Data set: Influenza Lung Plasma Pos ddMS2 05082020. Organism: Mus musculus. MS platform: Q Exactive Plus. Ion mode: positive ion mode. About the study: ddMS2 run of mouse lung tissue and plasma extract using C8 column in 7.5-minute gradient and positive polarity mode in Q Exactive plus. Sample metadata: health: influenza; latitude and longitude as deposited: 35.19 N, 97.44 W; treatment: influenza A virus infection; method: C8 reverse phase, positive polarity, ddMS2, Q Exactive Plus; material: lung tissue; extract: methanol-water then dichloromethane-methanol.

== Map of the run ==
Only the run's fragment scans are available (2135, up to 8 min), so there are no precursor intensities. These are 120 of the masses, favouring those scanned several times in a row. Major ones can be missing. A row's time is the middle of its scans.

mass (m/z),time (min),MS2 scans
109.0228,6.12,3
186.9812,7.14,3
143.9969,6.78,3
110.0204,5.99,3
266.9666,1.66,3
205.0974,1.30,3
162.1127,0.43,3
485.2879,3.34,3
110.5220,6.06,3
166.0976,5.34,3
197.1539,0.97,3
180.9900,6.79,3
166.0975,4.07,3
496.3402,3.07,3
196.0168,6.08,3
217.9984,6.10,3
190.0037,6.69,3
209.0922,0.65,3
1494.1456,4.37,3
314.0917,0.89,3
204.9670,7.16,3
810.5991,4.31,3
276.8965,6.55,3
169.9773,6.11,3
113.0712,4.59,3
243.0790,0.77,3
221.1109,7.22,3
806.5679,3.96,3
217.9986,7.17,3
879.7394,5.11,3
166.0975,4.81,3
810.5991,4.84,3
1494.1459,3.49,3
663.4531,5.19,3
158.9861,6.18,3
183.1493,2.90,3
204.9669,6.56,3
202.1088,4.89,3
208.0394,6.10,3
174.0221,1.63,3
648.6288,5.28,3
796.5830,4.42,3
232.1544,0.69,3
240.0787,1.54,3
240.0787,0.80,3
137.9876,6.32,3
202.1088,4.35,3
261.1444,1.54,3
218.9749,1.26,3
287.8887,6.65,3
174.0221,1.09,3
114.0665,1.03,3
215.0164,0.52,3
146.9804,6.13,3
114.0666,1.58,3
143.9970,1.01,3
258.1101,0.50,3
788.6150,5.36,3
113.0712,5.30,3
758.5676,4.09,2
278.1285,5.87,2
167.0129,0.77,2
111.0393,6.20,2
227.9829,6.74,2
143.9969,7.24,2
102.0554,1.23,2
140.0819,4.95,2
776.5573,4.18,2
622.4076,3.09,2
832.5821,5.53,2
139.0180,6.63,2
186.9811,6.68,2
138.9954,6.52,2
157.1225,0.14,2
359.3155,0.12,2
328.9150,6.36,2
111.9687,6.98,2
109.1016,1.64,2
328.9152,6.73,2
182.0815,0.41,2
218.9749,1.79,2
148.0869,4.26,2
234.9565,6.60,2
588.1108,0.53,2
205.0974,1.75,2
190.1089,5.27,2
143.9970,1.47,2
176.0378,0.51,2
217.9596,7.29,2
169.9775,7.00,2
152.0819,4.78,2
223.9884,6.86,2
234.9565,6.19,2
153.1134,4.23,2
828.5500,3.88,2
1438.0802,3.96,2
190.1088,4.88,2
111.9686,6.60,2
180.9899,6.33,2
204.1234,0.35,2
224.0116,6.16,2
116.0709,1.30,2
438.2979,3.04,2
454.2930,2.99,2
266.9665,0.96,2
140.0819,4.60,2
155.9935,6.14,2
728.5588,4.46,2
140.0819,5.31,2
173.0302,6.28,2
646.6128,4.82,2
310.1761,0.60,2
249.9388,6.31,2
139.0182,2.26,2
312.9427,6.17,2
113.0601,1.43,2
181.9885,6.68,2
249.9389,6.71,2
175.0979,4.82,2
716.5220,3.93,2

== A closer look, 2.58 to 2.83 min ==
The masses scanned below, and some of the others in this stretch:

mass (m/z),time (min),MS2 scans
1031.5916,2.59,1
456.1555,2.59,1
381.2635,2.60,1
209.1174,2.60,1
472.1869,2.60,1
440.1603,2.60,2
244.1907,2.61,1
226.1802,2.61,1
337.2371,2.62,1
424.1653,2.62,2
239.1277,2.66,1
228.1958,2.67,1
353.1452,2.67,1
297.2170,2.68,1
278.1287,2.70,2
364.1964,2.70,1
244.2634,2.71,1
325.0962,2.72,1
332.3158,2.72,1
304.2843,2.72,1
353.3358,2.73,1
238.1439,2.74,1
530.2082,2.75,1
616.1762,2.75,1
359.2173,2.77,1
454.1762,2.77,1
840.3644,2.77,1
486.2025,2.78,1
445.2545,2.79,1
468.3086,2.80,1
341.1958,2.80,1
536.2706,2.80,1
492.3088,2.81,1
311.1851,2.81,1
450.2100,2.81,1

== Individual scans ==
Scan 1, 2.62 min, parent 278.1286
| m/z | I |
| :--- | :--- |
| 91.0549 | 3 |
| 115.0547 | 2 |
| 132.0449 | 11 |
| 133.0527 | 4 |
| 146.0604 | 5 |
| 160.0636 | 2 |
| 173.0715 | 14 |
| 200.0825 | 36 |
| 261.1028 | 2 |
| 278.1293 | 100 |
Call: C17H15N3O, [M+H]+: Coelenteramine or an isomer (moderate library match). Nc1ncc(-c2ccc(O)cc2)nc1Cc1ccccc1. Belongs to Benzenoids > Phenols.
Assigned peaks: 278.1293 C17H16N3O+ precursor; 261.1028 C17H13N2O+ loss of NH3; 200.0825 C11H10N3O+ loss of C6H6; 173.0715 C10H9N2O+; 146.0604 C9H8NO+; 132.0449 C8H6NO+

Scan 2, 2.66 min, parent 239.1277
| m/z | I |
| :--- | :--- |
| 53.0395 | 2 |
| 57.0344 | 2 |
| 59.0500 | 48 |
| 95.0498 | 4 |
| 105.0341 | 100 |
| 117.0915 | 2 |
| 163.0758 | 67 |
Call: C13H19O4+; most likely C13H18O4 as [M+H]+. No structure assigned. (p = 0.98).
Assigned peaks: 163.0758 C10H11O2+ loss of C3H8O2; 105.0341 C7H5O+; 59.0500 C3H7O+
Structure candidates for C13H18O4 [M+H]+, most likely first: 2-[2-(2-methoxyethoxy)ethoxy]-1-phenylethanone, COCCOCCOCC(=O)c1ccccc1 0.14; 1-(2-hydroxypropoxy)propan-2-yl benzoate, CC(O)COCC(C)OC(=O)c1ccccc1 0.09; none of these 0.77

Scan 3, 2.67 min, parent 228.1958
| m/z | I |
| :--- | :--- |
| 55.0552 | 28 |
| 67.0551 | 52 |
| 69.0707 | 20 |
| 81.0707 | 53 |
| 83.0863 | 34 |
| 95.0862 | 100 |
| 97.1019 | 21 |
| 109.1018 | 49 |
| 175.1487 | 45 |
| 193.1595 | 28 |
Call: Composition C13H26NO2+; not identified further. (p = 1.00).
Assigned peaks: 193.1595 C13H21O+ loss of H2O + NH3; 175.1487 C13H19+ loss of 2 H2O + NH3; 109.1018 C8H13+; 97.1019 C7H13+; 95.0862 C7H11+; 83.0863 C6H11+; 81.0707 C6H9+; 69.0707 C5H9+; 67.0551 C5H7+; 55.0552 C4H7+

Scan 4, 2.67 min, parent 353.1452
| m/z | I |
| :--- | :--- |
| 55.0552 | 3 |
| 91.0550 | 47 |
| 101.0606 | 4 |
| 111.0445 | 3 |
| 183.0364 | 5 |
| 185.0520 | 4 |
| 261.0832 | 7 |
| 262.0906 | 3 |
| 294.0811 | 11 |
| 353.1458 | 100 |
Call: Composition C25H22P+; not identified further.

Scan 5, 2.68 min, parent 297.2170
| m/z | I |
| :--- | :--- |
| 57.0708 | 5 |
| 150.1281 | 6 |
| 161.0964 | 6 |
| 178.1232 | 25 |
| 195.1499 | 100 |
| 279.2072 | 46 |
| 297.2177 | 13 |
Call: Composition C16H29N2O3+; not identified further. (p = 0.97).
Assigned peaks: 297.2177 C16H29N2O3+ precursor; 279.2072 C16H27N2O2+ loss of H2O; 195.1499 C11H19N2O+; 178.1232 C11H16NO+; 161.0964 C11H13O+; 150.1281 C10H16N+; 57.0708 C4H9+

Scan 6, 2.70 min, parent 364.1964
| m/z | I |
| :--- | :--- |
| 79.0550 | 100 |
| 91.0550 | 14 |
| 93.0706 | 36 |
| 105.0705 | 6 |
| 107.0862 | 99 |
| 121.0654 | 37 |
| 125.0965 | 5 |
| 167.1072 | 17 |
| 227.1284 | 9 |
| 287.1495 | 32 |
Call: C16H30NO8+; most likely C16H26O8 as [M+NH4]+. No structure assigned. (p = 0.98). Class: Carboxylic acids and derivatives.
Assigned peaks: 287.1495 C14H23O6+ loss of C2H7NO2; 227.1284 C12H19O4+; 167.1072 C10H15O2+; 125.0965 C8H13O+; 121.0654 C8H9O+; 107.0862 C8H11+; 105.0705 C8H9+; 93.0706 C7H9+; 91.0550 C7H7+; 79.0550 C6H7+
Structure candidates for C16H26O8 [M+NH4]+, most likely first: 3,6,8-triacetyloxyoctyl acetate, CC(=O)OCCC(CCC(CCOC(C)=O)OC(C)=O)OC(C)=O 0.17; [6-acetyloxy-2,5-bis(acetyloxymethyl)hexyl] acetate, CC(=O)OCC(CCC(COC(C)=O)COC(C)=O)COC(C)=O 0.09; 2,7,8-triacetyloxyoctyl acetate, CC(=O)OCC(CCCCC(COC(C)=O)OC(C)=O)OC(C)=O 0.08; (3,5,6-triacetyloxy-2-methylheptyl) acetate, CC(=O)OCC(C)C(CC(OC(C)=O)C(C)OC(C)=O)OC(C)=O 0.08; none of these 0.58

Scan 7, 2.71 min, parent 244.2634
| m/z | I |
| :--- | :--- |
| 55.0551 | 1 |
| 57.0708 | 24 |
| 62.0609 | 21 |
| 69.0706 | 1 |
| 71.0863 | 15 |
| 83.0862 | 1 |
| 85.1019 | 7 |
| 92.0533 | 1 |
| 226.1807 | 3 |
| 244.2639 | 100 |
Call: Composition C15H34NO+; not identified further. (p = 1.00).
Assigned peaks: 244.2639 C15H34NO+ precursor; 85.1019 C6H13+; 71.0863 C5H11+; 62.0609 C2H8NO+; 57.0708 C4H9+

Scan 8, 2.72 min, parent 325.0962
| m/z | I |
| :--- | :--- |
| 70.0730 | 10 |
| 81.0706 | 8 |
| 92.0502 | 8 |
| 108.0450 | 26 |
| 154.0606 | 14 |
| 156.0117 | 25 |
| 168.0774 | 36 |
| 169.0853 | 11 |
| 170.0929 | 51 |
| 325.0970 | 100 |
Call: Composition C13H17N4O4S+; not identified further. (p = 0.99). Class: Benzene and substituted derivatives.
Assigned peaks: 325.0970 C13H17N4O4S+ precursor; 170.0929 C7H12N3O2+; 169.0853 C7H11N3O2+•; 168.0774 C7H10N3O2+; 156.0117 C6H6NO2S+; 108.0450 C6H6NO+; 92.0502 C6H6N+; 81.0706 C6H9+

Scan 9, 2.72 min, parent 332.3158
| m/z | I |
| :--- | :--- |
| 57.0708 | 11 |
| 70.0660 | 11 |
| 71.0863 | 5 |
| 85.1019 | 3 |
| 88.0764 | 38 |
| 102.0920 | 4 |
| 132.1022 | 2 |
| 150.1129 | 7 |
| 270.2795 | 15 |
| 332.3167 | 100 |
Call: C19H42NO3+; most likely C19H41NO3 as [M+H]+. No structure assigned. (p = 0.89). Class: Organonitrogen compounds.
Assigned peaks: 332.3167 C19H42NO3+ precursor; 150.1129 C6H16NO3+; 132.1022 C6H14NO2+; 102.0920 C5H12NO+; 88.0764 C4H10NO+; 85.1019 C6H13+; 71.0863 C5H11+; 70.0660 C4H8N+; 57.0708 C4H9+
Structure candidates for C19H41NO3 [M+H]+, most likely first: CCCCCCCCCCCCCN(CCO)CCOCCO (in silico) 0.20; none of these 0.80

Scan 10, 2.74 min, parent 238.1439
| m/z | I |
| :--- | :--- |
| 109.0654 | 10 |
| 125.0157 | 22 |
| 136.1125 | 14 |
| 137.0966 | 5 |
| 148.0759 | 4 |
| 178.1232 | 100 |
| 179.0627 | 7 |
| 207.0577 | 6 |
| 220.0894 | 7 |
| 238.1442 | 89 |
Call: C13H20NO3+; most likely C13H19NO3 as [M+H]+. No structure assigned. (p = 0.87). Class: Azoles.
Assigned peaks: 238.1442 C13H20NO3+ precursor; 178.1232 C11H16NO+ loss of C2H4O2; 137.0966 C9H13O+; 136.1125 C9H14N+; 109.0654 C7H9O+

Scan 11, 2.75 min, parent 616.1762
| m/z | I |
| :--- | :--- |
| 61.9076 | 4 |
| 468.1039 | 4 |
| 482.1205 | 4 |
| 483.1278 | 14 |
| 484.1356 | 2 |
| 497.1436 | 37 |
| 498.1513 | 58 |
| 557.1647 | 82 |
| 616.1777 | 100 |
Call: Candidate ion formulas, none certain: C40H26NO6+ 0.10.

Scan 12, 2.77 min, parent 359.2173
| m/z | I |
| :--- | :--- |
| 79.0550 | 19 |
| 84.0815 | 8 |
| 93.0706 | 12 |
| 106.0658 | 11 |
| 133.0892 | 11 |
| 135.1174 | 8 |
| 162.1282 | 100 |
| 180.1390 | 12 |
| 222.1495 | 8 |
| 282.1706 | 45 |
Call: C17H31N2O6+; most likely C17H27NO6 as [M+NH4]+. No structure assigned. (p = 0.75).
Assigned peaks: 282.1706 C15H24NO4+ loss of C2H7NO2; 222.1495 C13H20NO2+; 180.1390 C11H18NO+; 162.1282 C11H16N+; 135.1174 C10H15+; 133.0892 C9H11N+•; 106.0658 C7H8N+; 93.0706 C7H9+; 84.0815 C5H10N+; 79.0550 C6H7+

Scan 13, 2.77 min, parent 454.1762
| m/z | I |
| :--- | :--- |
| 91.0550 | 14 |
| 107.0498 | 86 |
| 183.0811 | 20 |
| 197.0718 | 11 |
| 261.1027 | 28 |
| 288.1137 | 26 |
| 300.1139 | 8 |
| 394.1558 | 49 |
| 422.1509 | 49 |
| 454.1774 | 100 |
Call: C27H24N3O4+; most likely C27H23N3O4 as [M+H]+. No structure assigned. (p = 0.82).
Assigned peaks: 454.1774 C27H24N3O4+ precursor; 422.1509 C26H20N3O3+ loss of CH4O; 394.1558 C25H20N3O2+ loss of C2H4O2; 300.1139 C19H14N3O+; 288.1137 C18H14N3O+; 261.1027 C17H13N2O+; 197.0718 C12H9N2O+; 183.0811 C13H11O+; 107.0498 C7H7O+; 91.0550 C7H7+
Structure candidates for C27H23N3O4 [M+H]+, most likely first: COC1(Cc2ccc(O)cc2)N=C2C(Cc3ccccc3)=NC(c3ccc(O)cc3)=CN2C1=O (in silico) 0.20; none of these 0.80

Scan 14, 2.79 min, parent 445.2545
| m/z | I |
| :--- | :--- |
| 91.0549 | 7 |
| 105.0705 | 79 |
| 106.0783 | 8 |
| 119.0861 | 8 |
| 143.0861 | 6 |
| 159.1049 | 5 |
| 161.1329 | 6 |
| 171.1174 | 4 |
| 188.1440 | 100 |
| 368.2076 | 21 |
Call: Small ions: 161.1329 C12H17+, 143.0861 C11H11+, 119.0861 C9H11+, 105.0705 C8H9+, 91.0549 C7H7+. Candidate ion formulas, none certain: C21H37N2O8+ 0.39.

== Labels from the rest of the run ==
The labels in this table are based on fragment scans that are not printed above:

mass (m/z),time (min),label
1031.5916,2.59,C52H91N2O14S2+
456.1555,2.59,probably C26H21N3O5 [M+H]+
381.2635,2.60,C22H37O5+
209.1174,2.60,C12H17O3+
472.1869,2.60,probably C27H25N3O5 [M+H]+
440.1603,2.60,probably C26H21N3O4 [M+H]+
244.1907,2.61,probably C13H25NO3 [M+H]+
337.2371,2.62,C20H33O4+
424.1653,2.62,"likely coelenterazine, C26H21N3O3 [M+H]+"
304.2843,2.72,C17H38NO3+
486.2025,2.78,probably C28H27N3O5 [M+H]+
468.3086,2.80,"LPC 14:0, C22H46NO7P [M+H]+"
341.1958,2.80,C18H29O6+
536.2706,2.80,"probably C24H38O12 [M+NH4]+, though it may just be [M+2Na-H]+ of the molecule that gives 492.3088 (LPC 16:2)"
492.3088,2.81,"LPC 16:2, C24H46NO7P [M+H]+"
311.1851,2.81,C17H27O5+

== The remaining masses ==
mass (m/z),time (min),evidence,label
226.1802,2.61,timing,probably [M+H-H2O]+ of the molecule that gives 244.1907 (C13H25NO3)
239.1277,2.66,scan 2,probably C13H18O4 [M+H]+
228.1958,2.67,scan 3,C13H26NO2+
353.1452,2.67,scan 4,probably C25H22P+
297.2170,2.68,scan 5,C16H29N2O3+
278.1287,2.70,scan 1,"tentatively Coelenteramine or an isomer, C17H15N3O [M+H]+"
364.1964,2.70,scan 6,probably C16H26O8 [M+NH4]+
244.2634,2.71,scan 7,C15H34NO+
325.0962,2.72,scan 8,C13H17N4O4S+
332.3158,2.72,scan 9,probably C19H41NO3 [M+H]+
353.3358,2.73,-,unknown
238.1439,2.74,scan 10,probably C13H19NO3 [M+H]+
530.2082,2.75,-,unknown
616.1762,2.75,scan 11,unknown
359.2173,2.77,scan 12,probably C17H27NO6 [M+NH4]+
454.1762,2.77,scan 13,probably C27H23N3O4 [M+H]+
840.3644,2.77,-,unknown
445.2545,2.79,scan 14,unknown
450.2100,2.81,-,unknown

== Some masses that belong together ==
- At 2.61 min, 2 masses probably come from one molecule, C13H25NO3: 244.1907 [M+H]+ and 226.1802 [M+H-H2O]+.